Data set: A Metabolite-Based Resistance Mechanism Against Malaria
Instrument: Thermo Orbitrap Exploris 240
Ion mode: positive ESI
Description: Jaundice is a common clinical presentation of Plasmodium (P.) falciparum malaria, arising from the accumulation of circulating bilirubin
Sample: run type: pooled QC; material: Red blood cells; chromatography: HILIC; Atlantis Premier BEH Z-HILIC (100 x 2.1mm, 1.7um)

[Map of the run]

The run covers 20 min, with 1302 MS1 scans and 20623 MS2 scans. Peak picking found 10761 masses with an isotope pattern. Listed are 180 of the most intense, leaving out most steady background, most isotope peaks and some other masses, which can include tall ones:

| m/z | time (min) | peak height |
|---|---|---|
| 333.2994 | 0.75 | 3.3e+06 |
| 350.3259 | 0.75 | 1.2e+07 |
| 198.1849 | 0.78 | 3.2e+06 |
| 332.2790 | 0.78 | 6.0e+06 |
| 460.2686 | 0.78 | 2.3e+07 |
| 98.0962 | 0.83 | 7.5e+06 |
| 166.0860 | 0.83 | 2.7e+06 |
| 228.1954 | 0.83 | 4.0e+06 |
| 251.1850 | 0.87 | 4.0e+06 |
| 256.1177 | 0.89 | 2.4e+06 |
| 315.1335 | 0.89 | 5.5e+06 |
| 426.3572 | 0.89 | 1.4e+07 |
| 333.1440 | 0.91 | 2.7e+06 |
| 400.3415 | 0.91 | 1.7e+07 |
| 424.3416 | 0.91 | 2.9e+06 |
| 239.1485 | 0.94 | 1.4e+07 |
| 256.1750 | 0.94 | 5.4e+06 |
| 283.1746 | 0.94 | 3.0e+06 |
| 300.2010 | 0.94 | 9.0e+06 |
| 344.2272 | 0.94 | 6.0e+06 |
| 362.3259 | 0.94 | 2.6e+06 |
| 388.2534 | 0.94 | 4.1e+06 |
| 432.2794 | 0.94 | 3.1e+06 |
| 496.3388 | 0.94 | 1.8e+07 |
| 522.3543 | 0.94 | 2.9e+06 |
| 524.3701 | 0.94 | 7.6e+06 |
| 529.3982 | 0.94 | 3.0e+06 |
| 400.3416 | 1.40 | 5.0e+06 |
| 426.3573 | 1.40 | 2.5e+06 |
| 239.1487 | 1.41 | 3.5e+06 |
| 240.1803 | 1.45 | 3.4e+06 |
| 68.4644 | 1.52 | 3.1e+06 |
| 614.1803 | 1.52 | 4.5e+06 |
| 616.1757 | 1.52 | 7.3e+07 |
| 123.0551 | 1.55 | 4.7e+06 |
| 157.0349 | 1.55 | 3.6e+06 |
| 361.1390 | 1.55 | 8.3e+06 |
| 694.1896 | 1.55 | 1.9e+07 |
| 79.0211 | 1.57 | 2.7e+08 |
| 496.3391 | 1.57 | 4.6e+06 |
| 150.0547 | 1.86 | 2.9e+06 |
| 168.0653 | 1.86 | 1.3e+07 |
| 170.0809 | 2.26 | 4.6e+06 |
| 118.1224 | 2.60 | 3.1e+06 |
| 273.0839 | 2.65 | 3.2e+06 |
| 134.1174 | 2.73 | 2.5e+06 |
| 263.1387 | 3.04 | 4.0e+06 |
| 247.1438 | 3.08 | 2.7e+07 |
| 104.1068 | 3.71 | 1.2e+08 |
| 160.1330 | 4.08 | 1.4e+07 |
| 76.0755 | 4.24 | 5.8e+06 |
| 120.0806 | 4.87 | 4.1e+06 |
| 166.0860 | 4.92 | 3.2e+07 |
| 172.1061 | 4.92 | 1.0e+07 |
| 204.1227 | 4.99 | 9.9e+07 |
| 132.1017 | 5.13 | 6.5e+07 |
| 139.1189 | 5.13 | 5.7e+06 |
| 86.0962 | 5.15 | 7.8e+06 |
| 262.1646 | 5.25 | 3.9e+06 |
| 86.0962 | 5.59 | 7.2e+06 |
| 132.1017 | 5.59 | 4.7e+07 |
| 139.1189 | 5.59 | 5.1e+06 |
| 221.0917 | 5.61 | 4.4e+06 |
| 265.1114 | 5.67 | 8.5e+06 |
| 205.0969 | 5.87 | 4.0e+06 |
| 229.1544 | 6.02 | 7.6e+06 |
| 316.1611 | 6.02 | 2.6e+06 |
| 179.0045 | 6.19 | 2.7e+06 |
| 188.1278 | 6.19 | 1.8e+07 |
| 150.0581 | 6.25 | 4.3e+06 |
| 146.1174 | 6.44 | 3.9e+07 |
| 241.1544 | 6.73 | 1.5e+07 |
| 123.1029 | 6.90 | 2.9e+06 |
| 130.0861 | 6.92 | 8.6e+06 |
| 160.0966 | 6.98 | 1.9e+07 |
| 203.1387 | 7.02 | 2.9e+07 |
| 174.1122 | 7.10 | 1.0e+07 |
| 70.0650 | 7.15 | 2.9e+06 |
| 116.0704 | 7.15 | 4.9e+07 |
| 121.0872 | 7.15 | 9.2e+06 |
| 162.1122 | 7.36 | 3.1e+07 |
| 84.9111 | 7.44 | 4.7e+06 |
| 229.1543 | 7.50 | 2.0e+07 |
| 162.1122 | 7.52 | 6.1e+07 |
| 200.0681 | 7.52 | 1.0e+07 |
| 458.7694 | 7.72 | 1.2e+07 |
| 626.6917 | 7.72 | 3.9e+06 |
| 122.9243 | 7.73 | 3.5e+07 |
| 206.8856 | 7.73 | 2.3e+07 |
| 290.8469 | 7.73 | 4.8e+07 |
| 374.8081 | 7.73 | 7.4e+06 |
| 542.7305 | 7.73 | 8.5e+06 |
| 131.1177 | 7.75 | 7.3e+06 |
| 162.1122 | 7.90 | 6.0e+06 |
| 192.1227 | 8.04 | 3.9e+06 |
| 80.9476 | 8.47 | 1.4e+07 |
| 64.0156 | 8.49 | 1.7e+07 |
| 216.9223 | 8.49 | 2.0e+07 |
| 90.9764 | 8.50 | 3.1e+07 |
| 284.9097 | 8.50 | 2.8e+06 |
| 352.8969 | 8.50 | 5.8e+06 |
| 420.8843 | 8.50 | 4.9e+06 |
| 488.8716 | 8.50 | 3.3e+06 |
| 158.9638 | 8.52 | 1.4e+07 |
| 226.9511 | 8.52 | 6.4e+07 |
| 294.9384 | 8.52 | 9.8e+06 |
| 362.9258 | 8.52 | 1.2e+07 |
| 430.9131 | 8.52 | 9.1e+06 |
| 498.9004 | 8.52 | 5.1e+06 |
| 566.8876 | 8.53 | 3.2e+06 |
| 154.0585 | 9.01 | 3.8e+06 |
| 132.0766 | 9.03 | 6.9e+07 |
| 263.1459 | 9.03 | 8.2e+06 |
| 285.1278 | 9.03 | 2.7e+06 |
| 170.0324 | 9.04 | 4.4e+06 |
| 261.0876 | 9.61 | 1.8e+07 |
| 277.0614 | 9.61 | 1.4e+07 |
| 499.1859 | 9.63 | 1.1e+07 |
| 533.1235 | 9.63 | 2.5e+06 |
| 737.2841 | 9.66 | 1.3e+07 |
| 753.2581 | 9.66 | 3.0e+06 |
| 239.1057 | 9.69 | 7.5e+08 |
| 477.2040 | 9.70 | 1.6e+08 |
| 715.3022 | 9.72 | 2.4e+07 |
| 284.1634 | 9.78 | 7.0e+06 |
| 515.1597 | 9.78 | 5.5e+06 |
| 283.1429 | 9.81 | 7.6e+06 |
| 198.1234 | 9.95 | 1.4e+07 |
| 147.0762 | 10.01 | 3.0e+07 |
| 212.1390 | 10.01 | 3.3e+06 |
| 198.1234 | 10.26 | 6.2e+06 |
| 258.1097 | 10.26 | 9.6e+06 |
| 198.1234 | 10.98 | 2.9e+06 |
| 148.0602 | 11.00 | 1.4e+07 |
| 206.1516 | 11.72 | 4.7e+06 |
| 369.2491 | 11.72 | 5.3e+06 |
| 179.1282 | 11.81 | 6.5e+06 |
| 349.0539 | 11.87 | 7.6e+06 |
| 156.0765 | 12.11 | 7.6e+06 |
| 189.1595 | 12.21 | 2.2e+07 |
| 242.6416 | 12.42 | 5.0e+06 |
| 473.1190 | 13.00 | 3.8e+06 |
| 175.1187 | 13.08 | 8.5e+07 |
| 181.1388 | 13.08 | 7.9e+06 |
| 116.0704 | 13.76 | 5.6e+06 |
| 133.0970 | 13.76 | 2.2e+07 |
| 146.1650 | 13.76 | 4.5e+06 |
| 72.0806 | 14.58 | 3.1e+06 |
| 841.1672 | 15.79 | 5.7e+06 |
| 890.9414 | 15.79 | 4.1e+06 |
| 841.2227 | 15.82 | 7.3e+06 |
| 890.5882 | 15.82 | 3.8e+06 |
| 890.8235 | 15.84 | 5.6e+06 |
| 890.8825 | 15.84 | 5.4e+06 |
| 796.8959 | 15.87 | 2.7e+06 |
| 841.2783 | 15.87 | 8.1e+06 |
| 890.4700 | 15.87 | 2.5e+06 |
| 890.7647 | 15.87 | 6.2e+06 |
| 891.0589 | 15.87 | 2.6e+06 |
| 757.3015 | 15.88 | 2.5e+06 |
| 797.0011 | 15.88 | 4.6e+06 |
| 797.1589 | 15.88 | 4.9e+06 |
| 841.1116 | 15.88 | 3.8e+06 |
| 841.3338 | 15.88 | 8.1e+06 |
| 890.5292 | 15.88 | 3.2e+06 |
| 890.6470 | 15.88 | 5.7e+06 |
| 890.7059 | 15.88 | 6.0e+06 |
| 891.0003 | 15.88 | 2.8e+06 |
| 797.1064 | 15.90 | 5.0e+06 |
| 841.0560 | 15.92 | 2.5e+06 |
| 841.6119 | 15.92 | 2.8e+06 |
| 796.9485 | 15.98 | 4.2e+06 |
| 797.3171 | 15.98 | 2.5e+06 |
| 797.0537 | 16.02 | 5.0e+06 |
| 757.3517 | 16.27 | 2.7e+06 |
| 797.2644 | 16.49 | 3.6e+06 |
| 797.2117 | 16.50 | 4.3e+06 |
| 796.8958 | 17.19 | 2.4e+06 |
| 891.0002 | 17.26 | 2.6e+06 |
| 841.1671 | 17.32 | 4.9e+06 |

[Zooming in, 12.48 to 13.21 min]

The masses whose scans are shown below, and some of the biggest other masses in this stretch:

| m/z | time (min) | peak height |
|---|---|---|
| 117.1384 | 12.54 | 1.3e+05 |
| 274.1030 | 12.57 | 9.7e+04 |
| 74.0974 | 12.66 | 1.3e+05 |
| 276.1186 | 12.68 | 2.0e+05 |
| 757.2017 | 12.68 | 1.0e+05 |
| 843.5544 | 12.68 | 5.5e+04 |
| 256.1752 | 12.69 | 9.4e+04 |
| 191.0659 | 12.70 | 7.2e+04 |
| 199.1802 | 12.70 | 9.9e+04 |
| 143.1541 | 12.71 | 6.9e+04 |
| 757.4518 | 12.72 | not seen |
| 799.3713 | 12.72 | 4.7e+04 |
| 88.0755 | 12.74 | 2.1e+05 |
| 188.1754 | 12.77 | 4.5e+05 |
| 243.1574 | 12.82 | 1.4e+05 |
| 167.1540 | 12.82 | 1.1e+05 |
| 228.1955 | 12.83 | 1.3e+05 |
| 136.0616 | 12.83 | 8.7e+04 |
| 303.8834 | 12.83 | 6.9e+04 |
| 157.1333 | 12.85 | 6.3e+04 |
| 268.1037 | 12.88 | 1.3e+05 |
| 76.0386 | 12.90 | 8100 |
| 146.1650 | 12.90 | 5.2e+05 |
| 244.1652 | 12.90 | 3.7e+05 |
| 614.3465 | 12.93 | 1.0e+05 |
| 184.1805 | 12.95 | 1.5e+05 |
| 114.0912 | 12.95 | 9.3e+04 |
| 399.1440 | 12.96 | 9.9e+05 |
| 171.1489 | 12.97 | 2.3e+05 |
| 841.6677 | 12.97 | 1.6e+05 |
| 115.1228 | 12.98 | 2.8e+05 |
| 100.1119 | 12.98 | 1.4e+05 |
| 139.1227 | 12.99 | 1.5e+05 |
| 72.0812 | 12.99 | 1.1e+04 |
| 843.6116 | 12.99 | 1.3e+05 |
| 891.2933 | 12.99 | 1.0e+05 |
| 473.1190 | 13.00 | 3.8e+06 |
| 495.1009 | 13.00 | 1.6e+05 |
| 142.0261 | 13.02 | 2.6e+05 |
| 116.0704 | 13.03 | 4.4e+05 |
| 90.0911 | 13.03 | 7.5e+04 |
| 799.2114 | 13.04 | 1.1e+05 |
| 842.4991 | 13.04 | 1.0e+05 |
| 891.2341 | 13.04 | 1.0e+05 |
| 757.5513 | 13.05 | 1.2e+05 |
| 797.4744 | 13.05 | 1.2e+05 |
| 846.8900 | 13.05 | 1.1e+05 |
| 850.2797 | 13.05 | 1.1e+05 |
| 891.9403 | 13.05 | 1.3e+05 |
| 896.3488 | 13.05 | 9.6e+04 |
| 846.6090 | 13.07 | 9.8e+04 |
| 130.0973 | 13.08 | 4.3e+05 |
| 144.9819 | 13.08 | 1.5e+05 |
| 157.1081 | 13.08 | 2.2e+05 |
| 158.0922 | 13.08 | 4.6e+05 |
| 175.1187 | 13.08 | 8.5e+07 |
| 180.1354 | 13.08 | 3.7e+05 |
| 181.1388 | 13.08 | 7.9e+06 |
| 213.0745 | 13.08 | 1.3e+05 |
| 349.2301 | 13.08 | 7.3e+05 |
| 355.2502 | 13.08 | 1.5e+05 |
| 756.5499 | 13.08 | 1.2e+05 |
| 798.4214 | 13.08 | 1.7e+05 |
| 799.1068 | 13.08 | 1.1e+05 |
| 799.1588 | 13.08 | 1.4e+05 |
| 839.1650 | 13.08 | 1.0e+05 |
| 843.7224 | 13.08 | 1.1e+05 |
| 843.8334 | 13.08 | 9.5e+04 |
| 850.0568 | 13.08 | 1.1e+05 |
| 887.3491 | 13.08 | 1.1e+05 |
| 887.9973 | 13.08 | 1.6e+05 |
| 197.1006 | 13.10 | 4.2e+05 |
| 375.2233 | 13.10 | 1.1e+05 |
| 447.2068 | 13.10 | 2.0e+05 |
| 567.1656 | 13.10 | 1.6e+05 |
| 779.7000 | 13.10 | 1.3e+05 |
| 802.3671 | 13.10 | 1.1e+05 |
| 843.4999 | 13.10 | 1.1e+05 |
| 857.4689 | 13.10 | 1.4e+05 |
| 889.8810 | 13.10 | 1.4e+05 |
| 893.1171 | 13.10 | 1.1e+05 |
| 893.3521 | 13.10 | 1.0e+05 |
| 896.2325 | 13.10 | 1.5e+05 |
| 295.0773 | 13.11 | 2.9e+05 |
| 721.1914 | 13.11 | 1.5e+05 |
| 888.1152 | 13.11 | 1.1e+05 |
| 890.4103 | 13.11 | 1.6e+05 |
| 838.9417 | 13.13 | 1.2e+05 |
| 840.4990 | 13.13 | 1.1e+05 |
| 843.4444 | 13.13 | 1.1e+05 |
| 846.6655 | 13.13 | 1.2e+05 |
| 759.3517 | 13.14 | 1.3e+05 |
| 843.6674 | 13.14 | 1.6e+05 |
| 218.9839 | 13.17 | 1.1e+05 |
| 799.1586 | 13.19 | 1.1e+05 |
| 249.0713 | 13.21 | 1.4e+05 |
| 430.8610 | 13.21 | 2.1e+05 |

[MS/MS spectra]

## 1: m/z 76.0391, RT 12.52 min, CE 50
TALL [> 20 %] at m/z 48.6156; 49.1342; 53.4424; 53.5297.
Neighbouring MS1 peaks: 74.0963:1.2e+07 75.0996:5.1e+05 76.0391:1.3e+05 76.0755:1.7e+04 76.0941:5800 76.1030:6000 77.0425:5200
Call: Tentative composition C2H6NO2+. Possibly formed in the source. Some main peaks are unassigned, so the spectrum may be mixed.

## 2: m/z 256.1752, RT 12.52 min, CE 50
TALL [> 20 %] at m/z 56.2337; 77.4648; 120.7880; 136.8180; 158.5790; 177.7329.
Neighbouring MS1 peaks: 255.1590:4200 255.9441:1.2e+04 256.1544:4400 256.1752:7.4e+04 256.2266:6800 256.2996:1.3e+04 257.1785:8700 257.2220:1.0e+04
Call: Ion formula C10H26NO6+; adduct and structure open. Another ion of the same compound would help confirm this. Some main peaks are unassigned, so the spectrum may be mixed.

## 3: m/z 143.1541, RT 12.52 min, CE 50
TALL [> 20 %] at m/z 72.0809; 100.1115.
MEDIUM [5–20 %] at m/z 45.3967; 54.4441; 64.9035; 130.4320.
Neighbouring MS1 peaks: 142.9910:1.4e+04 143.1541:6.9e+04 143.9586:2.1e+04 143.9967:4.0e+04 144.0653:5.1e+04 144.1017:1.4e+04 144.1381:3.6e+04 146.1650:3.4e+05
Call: Ion formula C8H19N2+; adduct and structure open. (p = 1.00).
Annotated peaks: 100.1115: C6H14N+ (loss of C2H5N) | 72.0809: C4H10N+ (loss of C4H9N)

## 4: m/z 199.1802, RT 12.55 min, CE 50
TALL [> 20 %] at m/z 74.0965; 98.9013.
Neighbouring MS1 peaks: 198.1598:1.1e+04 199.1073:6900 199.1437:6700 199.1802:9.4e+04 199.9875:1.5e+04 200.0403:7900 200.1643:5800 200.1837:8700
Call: Ion formula C11H23N2O+; adduct and structure open. This scan alone may not settle the call. (p = 0.94).
Annotated peaks: 74.0965: C4H12N+
Possible structures for C11H22N2O [M+H]+ (probability): 23% 3-cyclohexyl-1,1-diethylurea, CCN(CC)C(=O)NC1CCCCC1 | 77% something else

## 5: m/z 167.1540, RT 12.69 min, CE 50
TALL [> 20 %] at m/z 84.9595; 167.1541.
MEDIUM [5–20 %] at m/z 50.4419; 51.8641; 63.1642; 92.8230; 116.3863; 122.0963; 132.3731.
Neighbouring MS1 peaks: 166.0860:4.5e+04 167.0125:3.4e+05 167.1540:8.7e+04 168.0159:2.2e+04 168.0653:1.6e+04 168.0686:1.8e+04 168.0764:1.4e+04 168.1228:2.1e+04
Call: Reads as inorganic or metal-containing ion. This scan alone may not settle the call. (p = 0.78) The spectrum may be mixed.

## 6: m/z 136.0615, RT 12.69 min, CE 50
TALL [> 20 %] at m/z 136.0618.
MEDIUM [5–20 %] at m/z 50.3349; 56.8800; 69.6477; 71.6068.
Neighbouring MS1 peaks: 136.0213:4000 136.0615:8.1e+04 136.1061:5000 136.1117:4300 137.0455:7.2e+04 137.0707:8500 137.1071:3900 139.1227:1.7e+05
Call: Ion formula C5H6N5+; adduct and structure open. This scan alone may not settle the call.

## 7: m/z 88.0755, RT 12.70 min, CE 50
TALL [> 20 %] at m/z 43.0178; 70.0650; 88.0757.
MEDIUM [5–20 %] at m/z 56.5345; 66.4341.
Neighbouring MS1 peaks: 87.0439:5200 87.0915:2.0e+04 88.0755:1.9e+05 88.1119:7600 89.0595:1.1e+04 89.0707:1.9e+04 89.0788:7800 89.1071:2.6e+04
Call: Ion C4H10NO+, likely [M+H]+ of C4H9NO; structure open. (p = 0.88).
Annotated peaks: 88.0757: precursor | 70.0650: C4H8N+ (loss of H2O) | 43.0178: C2H3O+ (loss of C2H7N)
Possible structures for C4H9NO [M+H]+ (probability): 12% Dimethylacetamide, CC(=O)N(C)C | 7% 3-aminobutan-2-one, CC(=O)C(C)N | 4% pyrrolidin-3-ol, OC1CCNC1 | 3% 2-(1-Aziridinyl)ethanol, OCCN1CC1 | 74% something else

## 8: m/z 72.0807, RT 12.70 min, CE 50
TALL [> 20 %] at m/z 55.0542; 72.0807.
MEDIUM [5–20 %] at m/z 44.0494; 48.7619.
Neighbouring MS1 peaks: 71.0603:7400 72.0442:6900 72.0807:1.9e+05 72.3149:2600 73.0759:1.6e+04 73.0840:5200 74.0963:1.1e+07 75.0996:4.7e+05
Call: Ion C4H10N+, likely [M+H]+ of C4H9N; structure open. (p = 0.88).
Annotated peaks: 72.0807: precursor | 55.0542: C4H7+ (loss of NH3) | 44.0494: C2H6N+ (loss of C2H4)
Possible structures (probability): 22% Pyrrolidine, C1CCNC1 as [M+H]+ | 3% 1-aminobutan-2-ol, CCC(O)CN as [M+H-H2O]+ | 75% something else

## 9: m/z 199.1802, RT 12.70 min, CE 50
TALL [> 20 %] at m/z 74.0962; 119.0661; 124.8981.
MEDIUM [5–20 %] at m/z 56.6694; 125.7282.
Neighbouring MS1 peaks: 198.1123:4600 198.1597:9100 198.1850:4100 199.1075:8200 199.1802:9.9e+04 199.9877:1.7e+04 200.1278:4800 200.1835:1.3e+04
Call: Ion C11H23N2O+, likely [M+H]+ of C11H22N2O; structure open. (p = 0.73).
Annotated peaks: 74.0962: C4H12N+
Possible structures for C11H22N2O [M+H]+ (probability): 10% 1-butyl-3-cyclohexylurea, CCCCNC(=O)NC1CCCCC1 | 90% something else

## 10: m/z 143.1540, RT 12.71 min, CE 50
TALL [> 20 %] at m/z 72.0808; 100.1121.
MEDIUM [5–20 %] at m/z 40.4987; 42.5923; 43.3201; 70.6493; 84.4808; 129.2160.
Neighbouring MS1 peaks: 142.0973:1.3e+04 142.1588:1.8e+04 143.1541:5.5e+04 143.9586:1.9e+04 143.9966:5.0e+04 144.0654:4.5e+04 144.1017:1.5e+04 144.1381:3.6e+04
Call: Ion formula C8H19N2+; adduct and structure open. (p = 1.00).
Annotated peaks: 100.1121: C6H14N+ (loss of C2H5N) | 72.0808: C4H10N+ (loss of C4H9N)

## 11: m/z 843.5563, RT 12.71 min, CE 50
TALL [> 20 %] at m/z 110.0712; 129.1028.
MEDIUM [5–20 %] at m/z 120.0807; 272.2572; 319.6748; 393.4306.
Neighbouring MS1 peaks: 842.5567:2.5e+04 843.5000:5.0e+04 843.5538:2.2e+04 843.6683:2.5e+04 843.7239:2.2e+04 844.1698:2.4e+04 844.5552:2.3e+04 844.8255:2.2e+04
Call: Low-mass fragments fit 120.0807 C8H10N+, 110.0712 C5H8N3+. Commonly read as 120.0807 (phenylalanine immonium), 110.0712 (histidine immonium), though other structures fit. No formula scored well. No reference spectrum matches. The spectrum may be mixed.

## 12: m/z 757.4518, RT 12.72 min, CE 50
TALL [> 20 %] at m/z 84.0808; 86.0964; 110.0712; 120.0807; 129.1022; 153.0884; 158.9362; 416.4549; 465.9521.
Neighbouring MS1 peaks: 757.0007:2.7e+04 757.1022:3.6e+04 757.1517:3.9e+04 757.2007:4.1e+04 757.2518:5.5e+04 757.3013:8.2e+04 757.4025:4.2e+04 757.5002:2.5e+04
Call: Low-mass fragments fit 129.1022 C6H13N2O+, 120.0807 C8H10N+, 110.0712 C5H8N3+, 86.0964 C5H12N+, 84.0808 C5H10N+. Commonly read as 120.0807 (phenylalanine immonium), 110.0712 (histidine immonium), 86.0964 (leucine or isoleucine immonium), though other structures fit. No formula scored well. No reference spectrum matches.

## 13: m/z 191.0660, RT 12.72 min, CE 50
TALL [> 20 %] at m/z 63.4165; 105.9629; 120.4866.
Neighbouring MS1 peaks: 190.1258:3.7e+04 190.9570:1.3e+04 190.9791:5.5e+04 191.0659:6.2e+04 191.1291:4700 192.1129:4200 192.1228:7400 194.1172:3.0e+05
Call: Ion formula C6H11N2O5+; adduct and structure open. This scan alone may not settle the call. Some main peaks are unassigned, so the spectrum may be mixed. The spectrum may be mixed.

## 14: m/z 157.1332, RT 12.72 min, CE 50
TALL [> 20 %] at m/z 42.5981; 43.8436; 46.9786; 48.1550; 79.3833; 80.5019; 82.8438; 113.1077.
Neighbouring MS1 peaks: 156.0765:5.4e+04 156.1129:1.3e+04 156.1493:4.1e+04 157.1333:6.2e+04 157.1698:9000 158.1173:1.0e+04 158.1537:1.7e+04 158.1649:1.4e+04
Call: Ion formula C8H17N2O+; adduct and structure open. This scan alone may not settle the call. Some main peaks are unassigned, so the spectrum may be mixed.

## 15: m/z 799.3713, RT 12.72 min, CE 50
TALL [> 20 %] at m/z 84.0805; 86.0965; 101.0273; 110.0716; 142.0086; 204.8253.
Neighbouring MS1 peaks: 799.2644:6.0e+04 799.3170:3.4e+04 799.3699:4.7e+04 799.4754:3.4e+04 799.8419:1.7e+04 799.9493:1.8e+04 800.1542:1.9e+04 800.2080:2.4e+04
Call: Low-mass fragments fit 110.0716 C5H8N3+, 86.0965 C5H12N+, 84.0805 C5H10N+. Commonly read as 110.0716 (histidine immonium), 86.0965 (leucine or isoleucine immonium), 84.0805 (lysine or pipecolate immonium), though other structures fit. No formula scored well. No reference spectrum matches. The spectrum may be mixed.

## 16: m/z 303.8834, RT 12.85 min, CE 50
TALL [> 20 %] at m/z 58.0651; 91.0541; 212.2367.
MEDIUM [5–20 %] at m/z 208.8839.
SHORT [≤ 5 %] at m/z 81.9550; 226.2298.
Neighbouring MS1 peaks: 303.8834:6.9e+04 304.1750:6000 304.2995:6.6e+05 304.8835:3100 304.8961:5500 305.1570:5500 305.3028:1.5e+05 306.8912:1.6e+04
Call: Low-mass fragments fit 91.0541 C7H7+, 58.0651 C3H8N+. Commonly read as 91.0541 (benzyl or tropylium), though other structures fit. No formula scored well. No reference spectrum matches. The spectrum may be mixed.

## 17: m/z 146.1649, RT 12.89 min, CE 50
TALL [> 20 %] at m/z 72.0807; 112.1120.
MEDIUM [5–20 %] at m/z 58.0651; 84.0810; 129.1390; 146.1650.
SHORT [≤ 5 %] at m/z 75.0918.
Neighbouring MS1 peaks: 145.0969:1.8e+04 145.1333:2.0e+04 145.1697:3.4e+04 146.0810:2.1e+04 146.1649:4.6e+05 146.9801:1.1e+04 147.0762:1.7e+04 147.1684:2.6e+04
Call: Neutral formula C7H19N3 ([M+H]+); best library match spermidine, SMILES NCCCCNCCCN.
Annotated peaks: 146.1650: precursor | 129.1390: C7H17N2+ (loss of NH3) | 75.0918: C3H11N2+ (loss of C4H9N) | 72.0807: C4H10N+ (*CCCCN) | 58.0651: C3H8N+ (loss of C4H12N2)

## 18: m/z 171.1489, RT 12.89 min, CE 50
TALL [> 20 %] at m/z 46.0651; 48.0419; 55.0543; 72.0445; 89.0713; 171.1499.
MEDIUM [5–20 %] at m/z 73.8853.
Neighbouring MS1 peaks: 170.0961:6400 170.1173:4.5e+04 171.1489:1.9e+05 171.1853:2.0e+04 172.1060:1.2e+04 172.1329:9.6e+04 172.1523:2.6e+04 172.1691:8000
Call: 3-Cyclohexyl-1,1-dimethylurea, CN(C)C(=O)NC1CCCCC1; C9H18N2O, [M+H]+. No standard was run. (p = 0.90).
Annotated peaks: 171.1499: precursor | 89.0713: C3H9N2O+ (loss of C6H10) | 72.0445: C3H6NO+ (loss of C6H13N) | 55.0543: C4H7+ | 46.0651: C2H8N+
Possible structures for C9H18N2O [M+H]+ (probability): 90% 3-Cyclohexyl-1,1-dimethylurea, CN(C)C(=O)NC1CCCCC1 | 10% something else

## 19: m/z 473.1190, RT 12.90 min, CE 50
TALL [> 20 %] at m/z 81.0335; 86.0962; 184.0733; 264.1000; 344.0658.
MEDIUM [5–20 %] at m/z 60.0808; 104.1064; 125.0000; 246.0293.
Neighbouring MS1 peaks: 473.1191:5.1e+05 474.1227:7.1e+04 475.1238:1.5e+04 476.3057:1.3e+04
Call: Ion C14H27N4O10P2+, likely [M+H]+ of C14H26N4O10P2; structure open. (p = 0.78).
Annotated peaks: 344.0658: C10H20NO8P2+ | 264.1000: C10H19NO5P+ | 184.0733: C5H15NO4P+ | 125.0000: C2H6O4P+ | 104.1064: C5H14NO+ | 86.0962: C5H12N+ | 81.0335: C5H5O+ | 60.0808: C3H10N+
Possible structures for C14H26N4O10P2 [M+H]+ (probability): 31% C[N+](C)(C)CCOP(=O)(O)OP(=O)([O-])OCC1OC(n2ccc(N)nc2=O)CC1O | 69% something else

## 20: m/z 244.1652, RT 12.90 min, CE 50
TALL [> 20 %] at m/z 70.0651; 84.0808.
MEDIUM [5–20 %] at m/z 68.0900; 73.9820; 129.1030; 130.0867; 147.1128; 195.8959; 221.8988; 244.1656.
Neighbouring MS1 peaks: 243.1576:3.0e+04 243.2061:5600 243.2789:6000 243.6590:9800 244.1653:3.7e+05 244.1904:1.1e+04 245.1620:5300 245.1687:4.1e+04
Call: Ion C11H22N3O3+, likely [M+H]+ of C11H21N3O3; structure open. (p = 0.99).
Annotated peaks: 244.1656: precursor | 147.1128: C6H15N2O2+ (loss of C5H7NO) | 130.0867: C6H12NO2+ | 129.1030: C6H13N2O+ | 84.0808: C5H10N+ | 70.0651: C4H8N+
Possible structures for C11H21N3O3 [M+H]+ (probability): 16% Lysylproline, NCCCCC(N)C(=O)N1CCCC1C(=O)O | 14% prolyllysine, NCCCCC(NC(=O)C1CCCN1)C(=O)O | 70% something else

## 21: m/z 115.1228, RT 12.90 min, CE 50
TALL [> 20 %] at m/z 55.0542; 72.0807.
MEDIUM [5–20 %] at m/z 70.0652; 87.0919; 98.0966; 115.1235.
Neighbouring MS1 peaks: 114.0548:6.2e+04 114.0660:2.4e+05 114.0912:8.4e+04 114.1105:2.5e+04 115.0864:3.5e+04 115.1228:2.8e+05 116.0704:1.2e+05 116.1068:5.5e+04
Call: Ion C6H15N2+, likely [M+H]+ of C6H14N2; structure open. (p = 0.74).
Annotated peaks: 115.1235: precursor | 98.0966: C6H12N+ (loss of NH3) | 87.0919: C4H11N2+ (loss of C2H4) | 72.0807: C4H10N+ (loss of C2H5N) | 70.0652: C4H8N+ (loss of C2H7N) | 55.0542: C4H7+ (loss of C2H8N2)
Possible structures for C6H14N2 [M+H]+ (probability): 5% 2,4,5-trimethylimidazolidine, CC1NC(C)C(C)N1 | 4% 2-methyl-1,3-diazepane, CC1NCCCCN1 | 4% N'-ethenylbutane-1,4-diamine, C=CNCCCCN | 3% 2-(aziridin-1-yl)-2-methylpropan-1-amine, CC(C)(CN)N1CC1 | 84% something else

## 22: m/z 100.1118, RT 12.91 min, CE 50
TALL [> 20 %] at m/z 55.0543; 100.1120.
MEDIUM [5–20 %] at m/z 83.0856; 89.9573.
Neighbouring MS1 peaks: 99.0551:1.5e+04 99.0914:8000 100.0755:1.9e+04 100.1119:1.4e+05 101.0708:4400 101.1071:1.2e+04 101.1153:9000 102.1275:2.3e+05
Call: Ion formula C6H14N+; adduct and structure open. (p = 1.00).
Annotated peaks: 100.1120: precursor | 83.0856: C6H11+ (loss of NH3) | 55.0543: C4H7+ (loss of C2H7N)

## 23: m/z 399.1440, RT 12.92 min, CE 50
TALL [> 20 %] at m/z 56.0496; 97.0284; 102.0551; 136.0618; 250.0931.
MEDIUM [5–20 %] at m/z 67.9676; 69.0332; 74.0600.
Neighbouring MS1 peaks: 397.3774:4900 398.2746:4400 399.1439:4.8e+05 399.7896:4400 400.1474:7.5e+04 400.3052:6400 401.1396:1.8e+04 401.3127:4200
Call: Neutral formula C15H22N6O5S ([M+H]+); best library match S-adenosyl-L-methionine, SMILES C[S+](CCC(N)C(=O)[O-])CC1OC(n2cnc3c(N)ncnc32)C(O)C1O. Regioisomers cannot be ruled out by MS2.
Annotated peaks: 250.0931: C10H12N5O3+ (*CC1OC(n2cnc3c(N)ncnc32)C(O)C1O) | 136.0618: C5H6N5+ protonated adenine | 102.0551: C4H8NO2+ | 97.0284: C5H5O2+ | 74.0600: C3H8NO+ | 56.0496: C3H6N+

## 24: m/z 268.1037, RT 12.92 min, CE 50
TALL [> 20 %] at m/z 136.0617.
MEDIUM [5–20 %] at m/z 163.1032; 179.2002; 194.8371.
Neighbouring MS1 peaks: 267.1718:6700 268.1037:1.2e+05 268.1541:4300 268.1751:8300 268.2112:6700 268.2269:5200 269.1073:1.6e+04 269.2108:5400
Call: Ion formula C10H14N5O4+; adduct and structure open. (p = 0.92).
Annotated peaks: 136.0617: C5H6N5+
Possible structures for C10H13N5O4 [M+H]+ (probability): 15% 2-(hydroxymethyl)-5-(2-imino-1H-purin-9-yl)oxolane-3,4-diol, N=c1nc2c(c[nH]1)ncn2C1OC(CO)C(O)C1O | 7% 2-(6-aminopurin-9-yl)oxane-3,4,5-triol, Nc1ncnc2c1ncn2C1OCC(O)C(O)C1O | 6% Adenosine, Nc1ncnc2c1ncn2C1OC(CO)C(O)C1O | 72% something else

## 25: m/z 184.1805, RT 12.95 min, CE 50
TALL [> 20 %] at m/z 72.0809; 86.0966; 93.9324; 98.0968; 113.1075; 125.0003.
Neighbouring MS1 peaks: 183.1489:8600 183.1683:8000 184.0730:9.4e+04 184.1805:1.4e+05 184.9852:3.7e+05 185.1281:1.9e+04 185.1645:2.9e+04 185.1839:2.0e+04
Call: Ion formula C10H22N3+; adduct and structure open. (p = 0.99).
Annotated peaks: 113.1075: C6H13N2+ (loss of C4H9N) | 98.0968: C6H12N+ (loss of C4H10N2) | 86.0966: C5H12N+ (loss of C5H10N2) | 72.0809: C4H10N+

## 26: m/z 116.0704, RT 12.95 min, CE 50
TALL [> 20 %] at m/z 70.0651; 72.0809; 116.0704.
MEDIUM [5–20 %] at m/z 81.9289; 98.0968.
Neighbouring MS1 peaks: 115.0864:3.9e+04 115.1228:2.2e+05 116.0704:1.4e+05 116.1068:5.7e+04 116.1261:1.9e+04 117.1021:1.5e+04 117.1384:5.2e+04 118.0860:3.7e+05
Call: Ion formula C5H10NO2+; adduct and structure open. Possibly formed in the source. (p = 1.00).
Annotated peaks: 116.0704: precursor | 72.0809: C4H10N+ (loss of CO2) | 70.0651: C4H8N+ (loss of CH2O2)

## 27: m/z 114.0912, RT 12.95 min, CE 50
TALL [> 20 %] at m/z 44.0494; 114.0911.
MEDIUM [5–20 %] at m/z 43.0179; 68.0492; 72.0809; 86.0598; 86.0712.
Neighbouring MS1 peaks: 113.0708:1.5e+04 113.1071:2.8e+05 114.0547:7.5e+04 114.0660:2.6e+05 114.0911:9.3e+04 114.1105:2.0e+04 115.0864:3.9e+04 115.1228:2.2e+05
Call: Ion formula C6H12NO+; adduct and structure open. (p = 0.97).
Annotated peaks: 114.0911: precursor | 86.0598: C4H8NO+ (loss of C2H4) | 72.0809: C4H10N+ (loss of C2H2O) | 68.0492: C4H6N+ (loss of C2H6O) | 44.0494: C2H6N+ (loss of C4H6O) | 43.0179: C2H3O+ (loss of C4H9N)

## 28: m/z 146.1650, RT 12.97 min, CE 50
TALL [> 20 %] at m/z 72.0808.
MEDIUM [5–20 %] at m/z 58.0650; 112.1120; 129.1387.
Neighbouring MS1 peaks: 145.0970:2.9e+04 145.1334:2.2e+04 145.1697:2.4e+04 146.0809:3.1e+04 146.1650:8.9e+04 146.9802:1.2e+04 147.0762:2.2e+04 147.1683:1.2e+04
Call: spermidine, NCCCCNCCCN; C7H19N3, [M+H]+. No standard was run. (p = 0.91).
Annotated peaks: 129.1387: C7H17N2+ (loss of NH3) | 72.0808: C4H10N+ (*CCCCN) | 58.0650: C3H8N+ (loss of C4H12N2)
Possible structures for C7H19N3 [M+H]+ (probability): 91% spermidine, NCCCCNCCCN | 9% something else

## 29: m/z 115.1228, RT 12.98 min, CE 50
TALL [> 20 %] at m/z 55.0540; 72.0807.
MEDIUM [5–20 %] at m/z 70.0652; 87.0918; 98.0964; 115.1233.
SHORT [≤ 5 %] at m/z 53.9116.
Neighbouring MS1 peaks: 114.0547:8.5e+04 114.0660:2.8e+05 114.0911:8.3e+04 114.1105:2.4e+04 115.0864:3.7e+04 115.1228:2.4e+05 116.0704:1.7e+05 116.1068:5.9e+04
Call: Ion C6H15N2+, likely [M+H]+ of C6H14N2; structure open. (p = 0.74).
Annotated peaks: 115.1233: precursor | 98.0964: C6H12N+ (loss of NH3) | 87.0918: C4H11N2+ (loss of C2H4) | 72.0807: C4H10N+ (loss of C2H5N) | 70.0652: C4H8N+ (loss of C2H7N) | 55.0540: C4H7+ (loss of C2H8N2)
Possible structures for C6H14N2 [M+H]+ (probability): 5% 2,4,5-trimethylimidazolidine, CC1NC(C)C(C)N1 | 4% 2-methyl-1,3-diazepane, CC1NCCCCN1 | 4% N'-ethenylbutane-1,4-diamine, C=CNCCCCN | 3% 2-(aziridin-1-yl)-2-methylpropan-1-amine, CC(C)(CN)N1CC1 | 84% something else

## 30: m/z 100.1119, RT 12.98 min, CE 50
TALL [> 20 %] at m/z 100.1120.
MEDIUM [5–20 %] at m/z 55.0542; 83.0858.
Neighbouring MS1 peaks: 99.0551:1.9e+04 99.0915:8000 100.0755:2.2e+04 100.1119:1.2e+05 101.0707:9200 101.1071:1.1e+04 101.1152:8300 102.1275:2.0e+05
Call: Ion formula C6H14N+; adduct and structure open. (p = 1.00).
Annotated peaks: 100.1120: precursor | 83.0858: C6H11+ (loss of NH3) | 55.0542: C4H7+ (loss of C2H7N)

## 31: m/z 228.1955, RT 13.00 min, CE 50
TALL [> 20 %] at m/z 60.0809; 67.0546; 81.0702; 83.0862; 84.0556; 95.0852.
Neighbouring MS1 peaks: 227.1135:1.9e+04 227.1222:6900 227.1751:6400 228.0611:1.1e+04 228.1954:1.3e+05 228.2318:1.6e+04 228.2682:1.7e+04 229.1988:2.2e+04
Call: Ion formula C13H26NO2+; adduct and structure open. (p = 0.99).
Annotated peaks: 95.0852: C7H11+ | 83.0862: C6H11+ | 81.0702: C6H9+ | 67.0546: C5H7+ | 60.0809: C3H10N+

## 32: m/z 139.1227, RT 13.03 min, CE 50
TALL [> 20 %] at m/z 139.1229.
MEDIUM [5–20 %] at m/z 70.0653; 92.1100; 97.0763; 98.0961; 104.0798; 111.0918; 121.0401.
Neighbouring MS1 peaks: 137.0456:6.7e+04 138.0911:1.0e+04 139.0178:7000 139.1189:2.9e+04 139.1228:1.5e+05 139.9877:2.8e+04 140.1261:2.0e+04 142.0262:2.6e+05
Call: Ion formula C8H15N2+; adduct and structure open. (p = 0.99).
Annotated peaks: 139.1229: precursor | 111.0918: C6H11N2+ (loss of C2H4) | 98.0961: C6H12N+ (loss of C2H3N) | 97.0763: C5H9N2+ (loss of C3H6) | 70.0653: C4H8N+ (loss of C4H7N)

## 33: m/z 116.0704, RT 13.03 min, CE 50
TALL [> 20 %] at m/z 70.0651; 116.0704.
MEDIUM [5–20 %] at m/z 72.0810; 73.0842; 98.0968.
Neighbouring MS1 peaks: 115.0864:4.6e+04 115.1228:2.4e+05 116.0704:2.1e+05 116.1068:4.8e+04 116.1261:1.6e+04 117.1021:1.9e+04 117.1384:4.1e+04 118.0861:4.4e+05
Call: Ion formula C5H10NO2+; adduct and structure open. Possibly formed in the source. (p = 1.00).
Annotated peaks: 116.0704: precursor | 72.0810: C4H10N+ (loss of CO2) | 70.0651: C4H8N+ (loss of CH2O2)

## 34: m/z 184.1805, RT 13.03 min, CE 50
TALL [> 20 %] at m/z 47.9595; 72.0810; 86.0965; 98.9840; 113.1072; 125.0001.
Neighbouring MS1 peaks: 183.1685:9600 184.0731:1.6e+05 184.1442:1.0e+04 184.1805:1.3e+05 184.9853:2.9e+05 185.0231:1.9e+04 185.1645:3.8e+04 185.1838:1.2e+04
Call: Ion formula C10H22N3+; adduct and structure open. (p = 0.98).
Annotated peaks: 113.1072: C6H13N2+ (loss of C4H9N) | 86.0965: C5H12N+ (loss of C5H10N2) | 72.0810: C4H10N+

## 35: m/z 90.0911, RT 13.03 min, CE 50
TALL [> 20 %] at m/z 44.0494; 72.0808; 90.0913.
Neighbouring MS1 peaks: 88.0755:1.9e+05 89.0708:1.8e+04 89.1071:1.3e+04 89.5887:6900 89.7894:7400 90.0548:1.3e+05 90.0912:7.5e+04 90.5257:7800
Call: Ion C4H12NO+, likely [M+H]+ of C4H11NO; structure open. (p = 0.99). Class: Organonitrogen compounds.
Annotated peaks: 90.0913: precursor | 72.0808: C4H10N+ (loss of H2O) | 44.0494: C2H6N+ (loss of C2H6O)
Possible structures for C4H11NO [M+H]+ (probability): 27% 2-(ethylamino)ethanol, CCNCCO | 25% Dimethylethanolamine, CN(C)CCO | 5% 3-(methylamino)propan-1-ol, CNCCCO | 43% something else

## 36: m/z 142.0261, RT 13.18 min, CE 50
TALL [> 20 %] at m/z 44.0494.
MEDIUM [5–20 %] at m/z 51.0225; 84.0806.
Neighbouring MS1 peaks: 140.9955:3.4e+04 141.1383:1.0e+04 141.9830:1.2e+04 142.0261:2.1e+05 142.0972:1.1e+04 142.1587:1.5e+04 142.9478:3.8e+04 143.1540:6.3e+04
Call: Ion formula C2H9NO4P+; adduct and structure open. (p = 0.95).
Annotated peaks: 44.0494: C2H6N+ (loss of H3PO4)
Possible structures for C2H8NO4P [M+H]+ (probability): 37% Ethanolamine phosphate, NCCOP(=O)(O)O | 63% something else

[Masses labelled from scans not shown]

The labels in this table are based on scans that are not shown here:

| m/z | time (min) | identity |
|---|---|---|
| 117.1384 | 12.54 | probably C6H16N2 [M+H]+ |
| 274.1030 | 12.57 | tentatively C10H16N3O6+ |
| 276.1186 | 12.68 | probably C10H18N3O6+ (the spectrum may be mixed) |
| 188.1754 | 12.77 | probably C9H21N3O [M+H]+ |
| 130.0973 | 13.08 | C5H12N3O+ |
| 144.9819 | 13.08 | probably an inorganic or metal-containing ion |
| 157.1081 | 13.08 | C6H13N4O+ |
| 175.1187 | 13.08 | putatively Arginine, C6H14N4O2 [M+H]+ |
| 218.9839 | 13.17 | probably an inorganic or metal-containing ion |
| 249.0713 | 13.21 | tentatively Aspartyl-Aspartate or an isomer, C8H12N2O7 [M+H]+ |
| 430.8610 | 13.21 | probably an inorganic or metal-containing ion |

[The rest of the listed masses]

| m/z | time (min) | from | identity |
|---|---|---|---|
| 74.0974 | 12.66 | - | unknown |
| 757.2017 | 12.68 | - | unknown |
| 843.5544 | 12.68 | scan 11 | unknown |
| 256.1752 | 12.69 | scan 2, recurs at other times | probably C10H26NO6+ (the spectrum may be mixed) (perhaps background, or a peak's tail) |
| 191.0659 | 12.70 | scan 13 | probably C6H11N2O5+ (the spectrum may be mixed) |
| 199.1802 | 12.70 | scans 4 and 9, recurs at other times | probably C11H22N2O [M+H]+ (perhaps background, or a peak's tail) |
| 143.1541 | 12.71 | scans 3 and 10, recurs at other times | C8H19N2+ (perhaps background, or a peak's tail) |
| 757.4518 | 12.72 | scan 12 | unknown |
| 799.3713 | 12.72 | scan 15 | unknown |
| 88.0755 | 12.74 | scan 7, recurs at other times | probably C4H9NO [M+H]+ (perhaps background, or a peak's tail) |
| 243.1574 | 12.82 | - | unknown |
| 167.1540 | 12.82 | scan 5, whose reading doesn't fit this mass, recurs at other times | unknown (perhaps background, or a peak's tail) |
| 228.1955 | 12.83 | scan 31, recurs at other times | C13H26NO2+ (perhaps background, or a peak's tail) |
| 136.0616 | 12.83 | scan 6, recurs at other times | probably C5H6N5+ (perhaps background, or a peak's tail) |
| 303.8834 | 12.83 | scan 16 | unknown |
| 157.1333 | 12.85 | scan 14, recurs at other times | probably C8H17N2O+ (the spectrum may be mixed) (perhaps background, or a peak's tail) |
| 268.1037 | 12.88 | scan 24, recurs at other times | C10H14N5O4+ (perhaps background, or a peak's tail) |
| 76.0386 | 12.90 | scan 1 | tentatively C2H6NO2+ (the spectrum may be mixed) |
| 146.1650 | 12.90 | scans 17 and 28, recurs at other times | putatively spermidine, C7H19N3 [M+H]+ (perhaps background, or a peak's tail) |
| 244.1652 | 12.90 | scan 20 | probably C11H21N3O3 [M+H]+ |
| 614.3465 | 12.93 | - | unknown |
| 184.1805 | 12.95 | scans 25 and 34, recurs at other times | C10H22N3+ (perhaps background, or a peak's tail) |
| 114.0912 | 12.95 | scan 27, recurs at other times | C6H12NO+ (perhaps background, or a peak's tail) |
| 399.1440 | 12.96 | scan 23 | putatively S-adenosyl-L-methionine, C15H22N6O5S [M+H]+ |
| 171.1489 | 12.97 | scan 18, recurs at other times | 3-Cyclohexyl-1,1-dimethylurea, C9H18N2O [M+H]+ (perhaps background, or a peak's tail) |
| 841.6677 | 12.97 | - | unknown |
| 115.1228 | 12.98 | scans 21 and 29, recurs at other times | probably C6H14N2 [M+H]+ (perhaps background, or a peak's tail) |
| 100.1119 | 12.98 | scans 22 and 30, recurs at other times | C6H14N+ (perhaps background, or a peak's tail) |
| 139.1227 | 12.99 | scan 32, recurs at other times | C8H15N2+ (perhaps background, or a peak's tail) |
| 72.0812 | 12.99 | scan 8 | probably C4H9N [M+H]+ |
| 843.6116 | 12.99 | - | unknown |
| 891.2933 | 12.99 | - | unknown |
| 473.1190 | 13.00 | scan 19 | probably C14H26N4O10P2 [M+H]+ |
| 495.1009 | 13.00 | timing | probably [M+Na]+ of the molecule that gives 473.1190 (C14H26N4O10P2) |
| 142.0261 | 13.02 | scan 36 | C2H9NO4P+ |
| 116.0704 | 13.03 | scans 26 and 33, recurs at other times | C5H10NO2+ (perhaps background, or a peak's tail) |
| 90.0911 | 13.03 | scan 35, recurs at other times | probably C4H11NO [M+H]+ (perhaps background, or a peak's tail) |
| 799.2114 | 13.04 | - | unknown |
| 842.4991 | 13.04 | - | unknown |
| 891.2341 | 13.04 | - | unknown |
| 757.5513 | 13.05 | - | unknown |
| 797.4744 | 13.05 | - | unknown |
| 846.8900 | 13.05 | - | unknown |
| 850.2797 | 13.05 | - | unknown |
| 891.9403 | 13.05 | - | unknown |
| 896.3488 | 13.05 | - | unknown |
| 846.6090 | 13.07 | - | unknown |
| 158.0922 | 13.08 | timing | probably [M+H-NH3]+ of the molecule that gives 175.1187 (putatively Arginine) |
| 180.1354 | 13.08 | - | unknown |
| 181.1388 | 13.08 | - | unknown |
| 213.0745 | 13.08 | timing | probably [M+K]+ of the molecule that gives 175.1187 (putatively Arginine) |
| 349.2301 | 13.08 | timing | probably [2M+H]+ of the molecule that gives 175.1187 (putatively Arginine) |
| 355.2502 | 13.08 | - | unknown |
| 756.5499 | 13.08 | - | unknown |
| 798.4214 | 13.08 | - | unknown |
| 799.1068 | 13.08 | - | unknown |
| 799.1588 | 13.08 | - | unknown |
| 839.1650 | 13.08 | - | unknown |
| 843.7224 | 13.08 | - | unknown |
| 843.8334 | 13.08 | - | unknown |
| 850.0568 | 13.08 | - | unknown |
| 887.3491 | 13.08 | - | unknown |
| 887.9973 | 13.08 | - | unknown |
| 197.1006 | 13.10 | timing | probably [M+Na]+ of the molecule that gives 175.1187 (putatively Arginine) |
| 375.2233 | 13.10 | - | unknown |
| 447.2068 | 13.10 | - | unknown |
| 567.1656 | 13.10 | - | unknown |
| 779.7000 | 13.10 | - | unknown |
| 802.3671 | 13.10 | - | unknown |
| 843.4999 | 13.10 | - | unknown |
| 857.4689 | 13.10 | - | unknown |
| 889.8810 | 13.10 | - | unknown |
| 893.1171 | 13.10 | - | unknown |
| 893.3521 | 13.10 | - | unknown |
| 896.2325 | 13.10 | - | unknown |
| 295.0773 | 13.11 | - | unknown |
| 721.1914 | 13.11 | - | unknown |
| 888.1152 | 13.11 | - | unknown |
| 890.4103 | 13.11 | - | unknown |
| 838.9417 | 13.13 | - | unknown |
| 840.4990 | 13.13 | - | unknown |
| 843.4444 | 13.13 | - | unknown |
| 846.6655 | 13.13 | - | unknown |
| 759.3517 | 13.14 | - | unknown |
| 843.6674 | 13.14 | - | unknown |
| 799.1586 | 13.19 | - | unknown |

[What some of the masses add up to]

- At 13.00 min, 2 masses probably come from one molecule, C14H26N4O10P2: 473.1190 [M+H]+ and 495.1009 [M+Na]+.
- At 13.08 min, 5 masses probably come from one molecule, putatively Arginine (C6H14N4O2): 175.1187 [M+H]+, 197.1006 [M+Na]+, 213.0745 [M+K]+, 349.2301 [2M+H]+ and 158.0922 [M+H-NH3]+.